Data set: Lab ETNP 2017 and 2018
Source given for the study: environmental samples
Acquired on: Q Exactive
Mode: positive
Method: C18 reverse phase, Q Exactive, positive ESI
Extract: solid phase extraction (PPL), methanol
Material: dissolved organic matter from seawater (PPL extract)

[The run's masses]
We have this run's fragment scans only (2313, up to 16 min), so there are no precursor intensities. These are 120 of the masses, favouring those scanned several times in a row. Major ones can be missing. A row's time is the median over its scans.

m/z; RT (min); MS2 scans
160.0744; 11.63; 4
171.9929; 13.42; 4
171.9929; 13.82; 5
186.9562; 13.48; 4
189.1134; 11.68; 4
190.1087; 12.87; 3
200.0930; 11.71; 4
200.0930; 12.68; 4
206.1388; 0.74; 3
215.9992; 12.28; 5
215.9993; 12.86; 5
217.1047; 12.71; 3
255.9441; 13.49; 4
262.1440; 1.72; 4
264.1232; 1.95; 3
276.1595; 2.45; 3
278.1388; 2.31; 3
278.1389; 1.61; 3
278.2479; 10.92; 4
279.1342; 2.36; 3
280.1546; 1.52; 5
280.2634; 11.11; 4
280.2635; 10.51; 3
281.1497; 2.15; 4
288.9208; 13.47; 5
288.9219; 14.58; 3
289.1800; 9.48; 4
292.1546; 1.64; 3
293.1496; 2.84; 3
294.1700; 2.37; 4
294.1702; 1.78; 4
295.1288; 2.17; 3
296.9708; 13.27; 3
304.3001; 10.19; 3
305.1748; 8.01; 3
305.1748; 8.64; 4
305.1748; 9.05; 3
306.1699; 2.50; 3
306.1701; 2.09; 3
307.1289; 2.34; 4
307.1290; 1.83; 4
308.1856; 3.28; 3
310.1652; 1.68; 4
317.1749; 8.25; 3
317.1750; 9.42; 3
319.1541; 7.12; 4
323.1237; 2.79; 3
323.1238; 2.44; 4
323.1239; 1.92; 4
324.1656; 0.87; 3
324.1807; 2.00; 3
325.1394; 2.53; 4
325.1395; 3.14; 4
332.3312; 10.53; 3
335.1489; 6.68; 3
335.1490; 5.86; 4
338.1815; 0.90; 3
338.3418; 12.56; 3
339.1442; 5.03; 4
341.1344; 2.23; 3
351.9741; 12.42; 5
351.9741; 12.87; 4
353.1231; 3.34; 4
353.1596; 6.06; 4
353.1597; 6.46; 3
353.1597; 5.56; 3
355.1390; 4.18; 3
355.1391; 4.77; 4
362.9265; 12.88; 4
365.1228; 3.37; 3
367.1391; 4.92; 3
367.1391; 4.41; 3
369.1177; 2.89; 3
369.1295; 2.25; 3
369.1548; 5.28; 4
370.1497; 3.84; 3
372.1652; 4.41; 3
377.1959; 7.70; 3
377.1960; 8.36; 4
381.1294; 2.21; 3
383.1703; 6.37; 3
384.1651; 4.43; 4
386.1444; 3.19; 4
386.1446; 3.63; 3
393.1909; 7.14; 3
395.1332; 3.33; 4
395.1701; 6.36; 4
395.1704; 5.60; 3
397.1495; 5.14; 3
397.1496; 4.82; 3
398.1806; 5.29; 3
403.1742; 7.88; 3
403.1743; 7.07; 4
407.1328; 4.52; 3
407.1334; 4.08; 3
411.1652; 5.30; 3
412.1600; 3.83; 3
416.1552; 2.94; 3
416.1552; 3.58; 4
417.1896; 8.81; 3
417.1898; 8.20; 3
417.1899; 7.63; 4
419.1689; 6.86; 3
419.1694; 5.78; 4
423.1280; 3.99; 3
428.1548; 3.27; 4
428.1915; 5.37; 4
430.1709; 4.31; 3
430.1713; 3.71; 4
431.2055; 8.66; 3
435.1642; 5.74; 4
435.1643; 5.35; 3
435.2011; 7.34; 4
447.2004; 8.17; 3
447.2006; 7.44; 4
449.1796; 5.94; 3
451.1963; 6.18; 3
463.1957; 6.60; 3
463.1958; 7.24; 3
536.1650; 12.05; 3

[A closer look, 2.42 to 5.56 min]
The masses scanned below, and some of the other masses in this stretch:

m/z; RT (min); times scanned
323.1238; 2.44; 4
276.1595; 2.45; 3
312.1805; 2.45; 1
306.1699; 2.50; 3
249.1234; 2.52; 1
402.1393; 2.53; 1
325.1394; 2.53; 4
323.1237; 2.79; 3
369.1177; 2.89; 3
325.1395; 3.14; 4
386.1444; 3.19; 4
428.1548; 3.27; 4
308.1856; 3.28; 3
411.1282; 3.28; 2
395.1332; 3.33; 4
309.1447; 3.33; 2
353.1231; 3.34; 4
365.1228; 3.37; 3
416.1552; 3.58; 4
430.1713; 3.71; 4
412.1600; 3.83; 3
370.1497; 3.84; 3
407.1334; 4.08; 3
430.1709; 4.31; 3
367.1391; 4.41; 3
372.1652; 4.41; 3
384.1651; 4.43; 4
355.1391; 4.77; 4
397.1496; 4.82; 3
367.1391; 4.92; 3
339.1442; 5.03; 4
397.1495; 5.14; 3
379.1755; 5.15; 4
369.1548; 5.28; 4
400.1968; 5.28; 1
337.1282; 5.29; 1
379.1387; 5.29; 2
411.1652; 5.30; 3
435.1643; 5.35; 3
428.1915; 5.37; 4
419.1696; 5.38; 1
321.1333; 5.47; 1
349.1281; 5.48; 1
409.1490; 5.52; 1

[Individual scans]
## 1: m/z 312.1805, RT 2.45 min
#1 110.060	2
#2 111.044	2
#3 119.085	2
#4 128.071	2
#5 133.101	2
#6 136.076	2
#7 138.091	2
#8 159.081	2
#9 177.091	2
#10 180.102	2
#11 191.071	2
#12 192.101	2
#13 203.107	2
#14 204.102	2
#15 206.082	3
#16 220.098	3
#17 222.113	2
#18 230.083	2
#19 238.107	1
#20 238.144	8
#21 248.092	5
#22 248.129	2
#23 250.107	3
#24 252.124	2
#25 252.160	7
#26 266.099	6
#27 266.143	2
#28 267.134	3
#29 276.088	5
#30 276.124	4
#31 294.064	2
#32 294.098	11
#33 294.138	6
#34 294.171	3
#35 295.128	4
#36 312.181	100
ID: Reads as calcium adduct ion (CaC10H30N3O5+).

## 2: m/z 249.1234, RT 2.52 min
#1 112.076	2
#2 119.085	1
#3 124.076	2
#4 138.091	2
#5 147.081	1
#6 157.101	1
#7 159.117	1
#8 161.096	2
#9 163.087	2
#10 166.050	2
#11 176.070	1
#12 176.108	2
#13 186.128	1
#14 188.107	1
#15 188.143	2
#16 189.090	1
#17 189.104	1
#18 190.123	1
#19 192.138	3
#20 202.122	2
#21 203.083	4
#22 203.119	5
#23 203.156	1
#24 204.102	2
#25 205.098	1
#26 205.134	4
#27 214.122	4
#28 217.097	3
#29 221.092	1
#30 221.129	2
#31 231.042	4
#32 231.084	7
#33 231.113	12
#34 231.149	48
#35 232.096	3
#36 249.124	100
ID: The ion is C13H17N2O3+. A better scan would help confirm this.

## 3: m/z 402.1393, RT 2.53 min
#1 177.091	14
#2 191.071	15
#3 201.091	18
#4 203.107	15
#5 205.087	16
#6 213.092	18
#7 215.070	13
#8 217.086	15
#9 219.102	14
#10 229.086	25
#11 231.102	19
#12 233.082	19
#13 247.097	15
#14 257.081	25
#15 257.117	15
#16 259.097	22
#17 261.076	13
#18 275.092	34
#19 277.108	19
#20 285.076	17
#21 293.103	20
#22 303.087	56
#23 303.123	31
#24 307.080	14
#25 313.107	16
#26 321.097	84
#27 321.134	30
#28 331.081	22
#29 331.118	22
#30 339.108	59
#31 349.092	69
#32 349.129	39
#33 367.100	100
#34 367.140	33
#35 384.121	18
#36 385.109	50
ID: C17H24NO10+; most likely C17H20O10 as [M+NH4]+. No structure assigned.
Peak formulas, by exact mass:
- 177.091 C11H13O2+
- 191.071 C11H11O3+
- 201.091 C13H13O2+
- 203.107 C13H15O2+
- 205.087 C12H13O3+
- 213.092 C14H13O2+
- 215.070 C13H11O3+
- 217.086 C13H13O3+
- 219.102 C13H15O3+
- 229.086 C14H13O3+
- 231.102 C14H15O3+
- 233.082 C13H13O4+
- 247.097 C14H15O4+
- 257.081 C15H13O4+
- 257.117 C16H17O3+
- 259.097 C15H15O4+
- 261.076 C14H13O5+
- 275.092 C15H15O5+
- 277.108 C15H17O5+
- 285.076 C16H13O5+
- 293.103 C15H17O6+
- 303.087 C16H15O6+
- 321.097 C16H17O7+
- 331.081 C17H15O7+
- 339.108 C16H19O8+ loss of CH5NO2
- 349.092 C17H17O8+ loss of 2 H2O + NH3

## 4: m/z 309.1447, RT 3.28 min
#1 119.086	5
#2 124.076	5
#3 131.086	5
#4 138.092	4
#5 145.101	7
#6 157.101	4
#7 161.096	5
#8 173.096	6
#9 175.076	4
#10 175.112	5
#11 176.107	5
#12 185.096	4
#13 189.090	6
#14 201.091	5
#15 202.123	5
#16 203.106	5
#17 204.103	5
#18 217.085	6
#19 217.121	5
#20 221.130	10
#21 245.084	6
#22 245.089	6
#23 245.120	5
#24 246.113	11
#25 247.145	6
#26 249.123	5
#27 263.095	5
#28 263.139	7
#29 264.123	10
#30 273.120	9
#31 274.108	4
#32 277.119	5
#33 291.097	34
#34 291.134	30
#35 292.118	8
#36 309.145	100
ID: Best ion formula, uncertain: C15H21N2O5+.
Peak formulas, by exact mass:
- 119.086 C9H11+
- 124.076 C7H10NO+
- 131.086 C10H11+
- 138.092 C8H12NO+
- 145.101 C11H13+
- 161.096 C11H13O+
- 175.076 C11H11O2+
- 175.112 C12H15O+
- 176.107 C11H14NO+
- 185.096 C13H13O+
- 189.090 C12H13O2+
- 201.091 C13H13O2+
- 202.123 C13H16NO+
- 203.106 C13H15O2+
- 204.103 C12H14NO2+
- 246.113 C14H16NO3+ loss of CH5NO2
- 249.123 C13H17N2O3+ loss of C2H4O2
- 263.139 C14H19N2O3+ loss of CH2O2
- 264.123 C14H18NO4+ loss of CH3NO
- 274.108 C15H16NO4+ loss of H2O + NH3
- 277.119 C14H17N2O4+ loss of CH4O
- 291.134 C15H19N2O4+ loss of H2O
- 292.118 C15H18NO5+ loss of NH3
- 309.145 C15H21N2O5+ (precursor)

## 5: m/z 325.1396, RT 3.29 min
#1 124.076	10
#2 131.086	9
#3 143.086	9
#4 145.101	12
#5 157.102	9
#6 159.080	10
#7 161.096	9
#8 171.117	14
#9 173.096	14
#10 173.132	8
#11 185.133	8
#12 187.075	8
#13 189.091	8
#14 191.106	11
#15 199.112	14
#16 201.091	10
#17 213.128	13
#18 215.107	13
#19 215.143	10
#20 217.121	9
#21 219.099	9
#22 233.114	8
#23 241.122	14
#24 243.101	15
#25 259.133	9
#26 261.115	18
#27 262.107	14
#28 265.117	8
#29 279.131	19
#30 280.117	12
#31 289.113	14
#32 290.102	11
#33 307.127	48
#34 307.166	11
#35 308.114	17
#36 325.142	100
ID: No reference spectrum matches. No formula scored well. Neutral losses: NH3 to 308.114, H2O + NH3 to 290.102. Fragments with one fitting formula: 173.132 C13H17+, 171.117 C13H15+, 161.096 C11H13O+, 145.101 C11H13+, 143.086 C11H11+, 131.086 C10H11+, 124.076 C7H10NO+.

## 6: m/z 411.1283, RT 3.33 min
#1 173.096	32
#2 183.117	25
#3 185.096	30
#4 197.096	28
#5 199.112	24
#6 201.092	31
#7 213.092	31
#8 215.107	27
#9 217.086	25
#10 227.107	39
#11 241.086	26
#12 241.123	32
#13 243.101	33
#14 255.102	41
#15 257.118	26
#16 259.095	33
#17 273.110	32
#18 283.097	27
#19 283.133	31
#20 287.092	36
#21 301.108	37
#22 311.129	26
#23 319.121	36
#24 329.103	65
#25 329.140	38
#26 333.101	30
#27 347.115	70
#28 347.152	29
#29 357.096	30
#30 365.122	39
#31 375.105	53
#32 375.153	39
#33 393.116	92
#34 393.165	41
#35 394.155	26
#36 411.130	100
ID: C19H23O10+; most likely C19H22O10 as [M+H]+. No structure assigned.
Peak formulas, by exact mass:
- 183.117 C14H15+
- 185.096 C13H13O+
- 197.096 C14H13O+
- 199.112 C14H15O+
- 201.092 C13H13O2+
- 215.107 C14H15O2+
- 217.086 C13H13O3+
- 227.107 C15H15O2+
- 241.086 C15H13O3+
- 241.123 C16H17O2+
- 243.101 C15H15O3+
- 255.102 C16H15O3+
- 257.118 C16H17O3+
- 283.097 C17H15O4+
- 287.092 C16H15O5+
- 301.108 C17H17O5+
- 329.103 C18H17O6+
- 357.096 C19H17O7+ loss of 3 H2O
- 411.130 C19H23O10+ (precursor)

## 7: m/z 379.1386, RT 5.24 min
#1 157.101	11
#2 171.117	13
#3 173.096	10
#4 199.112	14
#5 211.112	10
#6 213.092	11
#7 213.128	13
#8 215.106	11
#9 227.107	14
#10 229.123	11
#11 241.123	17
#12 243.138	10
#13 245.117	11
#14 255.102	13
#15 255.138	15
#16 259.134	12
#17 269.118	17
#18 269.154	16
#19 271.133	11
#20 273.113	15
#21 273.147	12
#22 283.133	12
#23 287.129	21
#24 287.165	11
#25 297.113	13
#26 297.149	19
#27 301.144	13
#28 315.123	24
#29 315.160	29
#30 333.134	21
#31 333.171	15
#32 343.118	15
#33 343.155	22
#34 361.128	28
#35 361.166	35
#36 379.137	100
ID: The ion is C19H23O8+.
Peak formulas, by exact mass:
- 171.117 C13H15+
- 199.112 C14H15O+
- 211.112 C15H15O+
- 213.092 C14H13O2+
- 213.128 C15H17O+
- 215.106 C14H15O2+
- 227.107 C15H15O2+
- 229.123 C15H17O2+
- 241.123 C16H17O2+
- 243.138 C16H19O2+
- 245.117 C15H17O3+
- 255.102 C16H15O3+
- 255.138 C17H19O2+
- 259.134 C16H19O3+
- 269.118 C17H17O3+
- 271.133 C17H19O3+
- 273.113 C16H17O4+
- 283.133 C18H19O3+ loss of CH4O5
- 287.129 C17H19O4+ loss of C2H4O4
- 297.113 C18H17O4+
- 301.144 C18H21O4+ loss of CH2O4
- 315.123 C18H19O5+ loss of CH2O2 + H2O
- 333.134 C18H21O6+ loss of CH2O2
- 343.118 C19H19O6+ loss of 2 H2O
- 361.128 C19H21O7+ loss of H2O
- 379.137 C19H23O8+ (precursor)

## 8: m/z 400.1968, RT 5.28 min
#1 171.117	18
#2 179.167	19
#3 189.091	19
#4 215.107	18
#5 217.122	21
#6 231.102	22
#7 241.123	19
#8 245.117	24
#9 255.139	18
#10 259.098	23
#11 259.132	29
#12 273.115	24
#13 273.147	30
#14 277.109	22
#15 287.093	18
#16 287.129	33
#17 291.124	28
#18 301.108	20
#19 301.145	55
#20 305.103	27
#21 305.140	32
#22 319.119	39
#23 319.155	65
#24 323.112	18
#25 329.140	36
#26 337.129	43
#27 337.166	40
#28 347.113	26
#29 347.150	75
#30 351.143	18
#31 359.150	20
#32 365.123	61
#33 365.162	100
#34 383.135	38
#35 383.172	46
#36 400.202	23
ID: C19H30NO8+; most likely C19H26O8 as [M+NH4]+. No structure assigned.

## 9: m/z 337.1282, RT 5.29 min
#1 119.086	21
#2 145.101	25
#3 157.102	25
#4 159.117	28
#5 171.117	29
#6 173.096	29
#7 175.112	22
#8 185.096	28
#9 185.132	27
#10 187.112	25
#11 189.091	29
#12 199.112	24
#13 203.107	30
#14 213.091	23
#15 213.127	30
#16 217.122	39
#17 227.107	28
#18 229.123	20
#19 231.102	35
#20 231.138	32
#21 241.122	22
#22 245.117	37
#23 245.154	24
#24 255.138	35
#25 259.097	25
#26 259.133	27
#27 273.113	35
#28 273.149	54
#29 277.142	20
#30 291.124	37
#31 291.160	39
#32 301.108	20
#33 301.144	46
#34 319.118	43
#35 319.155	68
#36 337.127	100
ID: The ion is C17H21O7+.
Peak formulas, by exact mass:
- 119.086 C9H11+
- 145.101 C11H13+
- 159.117 C12H15+
- 171.117 C13H15+
- 175.112 C12H15O+
- 185.096 C13H13O+
- 185.132 C14H17+
- 187.112 C13H15O+
- 189.091 C12H13O2+
- 199.112 C14H15O+
- 203.107 C13H15O2+
- 213.091 C14H13O2+
- 213.127 C15H17O+
- 217.122 C14H17O2+
- 227.107 C15H15O2+
- 229.123 C15H17O2+
- 231.102 C14H15O3+
- 231.138 C15H19O2+
- 241.122 C16H17O2+ loss of CH4O5
- 245.117 C15H17O3+ loss of C2H4O4
- 259.097 C15H15O4+ loss of C2H6O3
- 259.133 C16H19O3+ loss of CH2O4
- 273.113 C16H17O4+ loss of CH2O2 + H2O
- 291.124 C16H19O5+ loss of CH2O2
- 301.108 C17H17O5+ loss of 2 H2O
- 319.118 C17H19O6+ loss of H2O
- 337.127 C17H21O7+ (precursor)

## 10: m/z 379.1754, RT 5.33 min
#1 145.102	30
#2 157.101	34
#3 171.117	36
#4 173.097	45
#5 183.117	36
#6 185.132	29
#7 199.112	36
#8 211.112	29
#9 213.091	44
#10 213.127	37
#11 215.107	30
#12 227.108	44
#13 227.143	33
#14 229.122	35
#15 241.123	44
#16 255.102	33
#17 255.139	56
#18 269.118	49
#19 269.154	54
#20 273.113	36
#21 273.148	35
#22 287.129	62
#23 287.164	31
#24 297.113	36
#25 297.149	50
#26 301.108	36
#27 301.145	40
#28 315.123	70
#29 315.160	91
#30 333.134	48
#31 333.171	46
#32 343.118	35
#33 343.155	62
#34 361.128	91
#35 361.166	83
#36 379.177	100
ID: C20H27O7+; most likely C20H26O7 as [M+H]+. No structure assigned.
Peak formulas, by exact mass:
- 145.102 C11H13+
- 171.117 C13H15+
- 183.117 C14H15+
- 185.132 C14H17+
- 199.112 C14H15O+
- 211.112 C15H15O+
- 213.091 C14H13O2+
- 213.127 C15H17O+
- 215.107 C14H15O2+
- 227.108 C15H15O2+
- 227.143 C16H19O+
- 229.122 C15H17O2+
- 241.123 C16H17O2+
- 255.139 C17H19O2+
- 269.118 C17H17O3+
- 269.154 C18H21O2+
- 273.113 C16H17O4+
- 273.148 C17H21O3+
- 287.129 C17H19O4+ loss of C3H8O3
- 287.164 C18H23O3+ loss of C2H4O4
- 297.113 C18H17O4+
- 297.149 C19H21O3+
- 301.108 C17H17O5+
- 301.145 C18H21O4+ loss of C2H6O3
- 315.123 C18H19O5+
- 315.160 C19H23O4+ loss of CH2O2 + H2O
- 333.134 C18H21O6+ loss of C2H6O
- 343.155 C20H23O5+ loss of 2 H2O
- 379.177 C20H27O7+ (precursor)

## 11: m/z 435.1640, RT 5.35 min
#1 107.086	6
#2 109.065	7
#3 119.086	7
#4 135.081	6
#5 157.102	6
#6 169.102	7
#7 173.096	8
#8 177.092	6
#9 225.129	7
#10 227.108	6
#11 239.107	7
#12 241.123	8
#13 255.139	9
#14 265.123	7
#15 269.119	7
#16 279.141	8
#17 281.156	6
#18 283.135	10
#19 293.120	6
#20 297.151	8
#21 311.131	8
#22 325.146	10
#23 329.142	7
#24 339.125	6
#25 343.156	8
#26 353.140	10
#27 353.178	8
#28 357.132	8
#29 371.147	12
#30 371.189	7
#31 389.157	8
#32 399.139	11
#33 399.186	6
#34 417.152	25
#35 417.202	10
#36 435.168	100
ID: The ion is C22H27O9+. A better scan would help confirm this.

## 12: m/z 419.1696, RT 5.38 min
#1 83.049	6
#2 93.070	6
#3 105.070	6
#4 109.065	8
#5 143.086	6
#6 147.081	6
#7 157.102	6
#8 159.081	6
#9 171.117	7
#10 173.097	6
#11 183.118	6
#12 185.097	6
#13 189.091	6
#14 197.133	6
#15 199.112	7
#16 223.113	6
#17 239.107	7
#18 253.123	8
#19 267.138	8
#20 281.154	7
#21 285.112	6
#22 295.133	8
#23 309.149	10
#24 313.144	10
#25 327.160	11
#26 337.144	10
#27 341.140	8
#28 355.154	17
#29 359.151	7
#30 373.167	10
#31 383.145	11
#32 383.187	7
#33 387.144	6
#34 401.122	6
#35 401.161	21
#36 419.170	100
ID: The ion is C22H27O8+.
Peak formulas, by exact mass:
- 83.049 C5H7O+
- 93.070 C7H9+
- 105.070 C8H9+
- 109.065 C7H9O+
- 143.086 C11H11+
- 147.081 C10H11O+
- 159.081 C11H11O+
- 171.117 C13H15+
- 183.118 C14H15+
- 185.097 C13H13O+
- 189.091 C12H13O2+
- 197.133 C15H17+
- 199.112 C14H15O+
- 223.113 C16H15O+
- 239.107 C16H15O2+
- 253.123 C17H17O2+
- 267.138 C18H19O2+
- 281.154 C19H21O2+
- 285.112 C17H17O4+
- 295.133 C19H19O3+
- 309.149 C20H21O3+
- 313.144 C19H21O4+
- 327.160 C20H23O4+ loss of C2H4O4
- 337.144 C21H21O4+
- 341.140 C20H21O5+ loss of C2H6O3
- 355.154 C21H23O5+ loss of CH2O2 + H2O
- 387.144 C21H23O7+ loss of CH4O
- 419.170 C22H27O8+ (precursor)

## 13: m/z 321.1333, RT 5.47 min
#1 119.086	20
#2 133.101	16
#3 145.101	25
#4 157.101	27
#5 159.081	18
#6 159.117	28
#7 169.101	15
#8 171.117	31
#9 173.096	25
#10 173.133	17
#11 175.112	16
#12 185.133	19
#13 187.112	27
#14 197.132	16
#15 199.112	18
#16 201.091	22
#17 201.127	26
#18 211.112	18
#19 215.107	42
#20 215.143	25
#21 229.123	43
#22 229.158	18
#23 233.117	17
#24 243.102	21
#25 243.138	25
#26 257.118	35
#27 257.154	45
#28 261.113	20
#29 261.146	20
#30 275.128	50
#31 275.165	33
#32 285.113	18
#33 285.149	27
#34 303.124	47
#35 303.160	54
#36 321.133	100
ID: C17H21O6+; most likely C17H20O6 as [M+H]+. No structure assigned.
Peak formulas, by exact mass:
- 119.086 C9H11+
- 133.101 C10H13+
- 145.101 C11H13+
- 159.081 C11H11O+
- 159.117 C12H15+
- 169.101 C13H13+
- 171.117 C13H15+
- 173.133 C13H17+
- 175.112 C12H15O+
- 185.133 C14H17+
- 187.112 C13H15O+
- 197.132 C15H17+
- 199.112 C14H15O+
- 201.091 C13H13O2+
- 201.127 C14H17O+
- 211.112 C15H15O+
- 215.107 C14H15O2+
- 215.143 C15H19O+
- 229.123 C15H17O2+ loss of C2H4O4
- 233.117 C14H17O3+ loss of C3H4O3
- 243.102 C15H15O3+ loss of C2H6O3
- 243.138 C16H19O2+ loss of CH2O4
- 257.118 C16H17O3+ loss of CH2O2 + H2O
- 275.128 C16H19O4+ loss of CH2O2
- 285.113 C17H17O4+ loss of 2 H2O
- 303.124 C17H19O5+ loss of H2O
- 321.133 C17H21O6+ (precursor)

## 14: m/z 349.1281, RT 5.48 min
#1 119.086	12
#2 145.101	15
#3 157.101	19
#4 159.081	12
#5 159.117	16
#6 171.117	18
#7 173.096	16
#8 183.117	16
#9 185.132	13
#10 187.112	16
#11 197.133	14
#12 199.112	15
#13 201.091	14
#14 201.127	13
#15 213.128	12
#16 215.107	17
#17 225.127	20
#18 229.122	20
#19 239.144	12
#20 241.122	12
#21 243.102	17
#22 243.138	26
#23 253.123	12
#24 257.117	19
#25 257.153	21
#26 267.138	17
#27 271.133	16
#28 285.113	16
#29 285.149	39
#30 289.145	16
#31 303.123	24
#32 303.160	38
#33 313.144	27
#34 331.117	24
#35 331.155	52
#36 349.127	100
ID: C18H21O7+; most likely C18H20O7 as [M+H]+. No structure assigned.
Peak formulas, by exact mass:
- 119.086 C9H11+
- 145.101 C11H13+
- 159.081 C11H11O+
- 159.117 C12H15+
- 171.117 C13H15+
- 183.117 C14H15+
- 185.132 C14H17+
- 187.112 C13H15O+
- 197.133 C15H17+
- 199.112 C14H15O+
- 201.091 C13H13O2+
- 201.127 C14H17O+
- 213.128 C15H17O+
- 215.107 C14H15O2+
- 225.127 C16H17O+
- 229.122 C15H17O2+
- 241.122 C16H17O2+
- 243.102 C15H15O3+
- 243.138 C16H19O2+
- 253.123 C17H17O2+ loss of CH4O5
- 257.117 C16H17O3+ loss of C2H4O4
- 271.133 C17H19O3+ loss of CH2O4
- 285.113 C17H17O4+ loss of CH2O2 + H2O
- 303.123 C17H19O5+ loss of CH2O2
- 331.117 C18H19O6+ loss of H2O
- 349.127 C18H21O7+ (precursor)

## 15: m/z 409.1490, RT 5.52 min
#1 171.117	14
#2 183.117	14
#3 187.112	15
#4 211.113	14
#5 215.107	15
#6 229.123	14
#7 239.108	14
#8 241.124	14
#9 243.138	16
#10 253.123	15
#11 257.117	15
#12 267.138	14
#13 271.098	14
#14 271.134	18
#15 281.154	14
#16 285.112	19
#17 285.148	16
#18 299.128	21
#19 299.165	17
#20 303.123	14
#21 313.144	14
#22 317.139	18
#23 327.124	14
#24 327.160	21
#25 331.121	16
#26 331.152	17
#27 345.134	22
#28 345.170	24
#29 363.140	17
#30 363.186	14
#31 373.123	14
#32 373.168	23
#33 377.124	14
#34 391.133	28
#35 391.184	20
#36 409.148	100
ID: The ion is C20H25O9+.
Peak formulas, by exact mass:
- 171.117 C13H15+
- 183.117 C14H15+
- 187.112 C13H15O+
- 211.113 C15H15O+
- 215.107 C14H15O2+
- 229.123 C15H17O2+
- 239.108 C16H15O2+
- 243.138 C16H19O2+
- 253.123 C17H17O2+
- 257.117 C16H17O3+
- 267.138 C18H19O2+
- 271.134 C17H19O3+
- 285.112 C17H17O4+
- 285.148 C18H21O3+
- 299.128 C18H19O4+
- 303.123 C17H19O5+
- 313.144 C19H21O4+ loss of CH4O5
- 317.139 C18H21O5+ loss of C2H4O4
- 327.124 C19H19O5+
- 345.134 C19H21O6+ loss of CH2O2 + H2O
- 377.124 C19H21O8+ loss of CH4O
- 409.148 C20H25O9+ (precursor)

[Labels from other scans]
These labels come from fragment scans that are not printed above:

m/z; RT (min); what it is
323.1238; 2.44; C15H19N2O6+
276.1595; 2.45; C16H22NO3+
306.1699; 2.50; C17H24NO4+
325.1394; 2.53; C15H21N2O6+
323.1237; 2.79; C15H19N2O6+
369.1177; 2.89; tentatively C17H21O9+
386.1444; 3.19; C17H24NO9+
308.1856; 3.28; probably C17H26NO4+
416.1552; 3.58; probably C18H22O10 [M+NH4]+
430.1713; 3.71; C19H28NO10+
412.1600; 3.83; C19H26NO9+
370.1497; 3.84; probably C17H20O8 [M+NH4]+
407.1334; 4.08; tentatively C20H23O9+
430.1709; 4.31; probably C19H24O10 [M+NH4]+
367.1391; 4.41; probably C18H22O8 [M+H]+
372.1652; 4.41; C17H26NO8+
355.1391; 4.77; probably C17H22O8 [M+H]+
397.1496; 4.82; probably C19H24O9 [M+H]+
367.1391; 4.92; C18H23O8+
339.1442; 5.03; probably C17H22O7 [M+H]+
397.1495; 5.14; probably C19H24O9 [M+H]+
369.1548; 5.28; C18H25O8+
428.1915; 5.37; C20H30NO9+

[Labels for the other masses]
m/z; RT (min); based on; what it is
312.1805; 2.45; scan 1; probably a calcium adduct ion
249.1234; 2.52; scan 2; probably C13H17N2O3+
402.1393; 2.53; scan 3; probably C17H20O10 [M+NH4]+
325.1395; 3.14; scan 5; unlabelled
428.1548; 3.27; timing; probably [M+NH4]+ of the molecule that gives 411.1282 (C19H22O10)
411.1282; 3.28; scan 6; probably C19H22O10 [M+H]+
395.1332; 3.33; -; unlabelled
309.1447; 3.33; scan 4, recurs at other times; tentatively C15H21N2O5+ (perhaps background, or a peak's tail)
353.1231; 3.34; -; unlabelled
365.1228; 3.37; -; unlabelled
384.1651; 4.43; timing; probably [M+NH4]+ of the molecule that gives 367.1391 (C18H22O8)
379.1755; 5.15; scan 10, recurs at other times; probably C20H26O7 [M+H]+ (perhaps background, or a peak's tail)
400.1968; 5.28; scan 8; probably C19H26O8 [M+NH4]+
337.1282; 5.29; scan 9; C17H21O7+
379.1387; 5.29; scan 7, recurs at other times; C19H23O8+ (perhaps background, or a peak's tail)
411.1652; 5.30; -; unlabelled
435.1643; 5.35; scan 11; probably C22H27O9+
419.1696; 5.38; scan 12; C22H27O8+
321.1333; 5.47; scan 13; probably C17H20O6 [M+H]+
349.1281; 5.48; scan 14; probably C18H20O7 [M+H]+
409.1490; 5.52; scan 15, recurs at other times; C20H25O9+ (perhaps background, or a peak's tail)

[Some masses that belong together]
- At 3.28 min, 2 masses probably come from one molecule, C19H22O10: 411.1282 [M+H]+ and 428.1548 [M+NH4]+.
- At 4.41 min, 2 masses probably come from one molecule, C18H22O8: 367.1391 [M+H]+ and 384.1651 [M+NH4]+.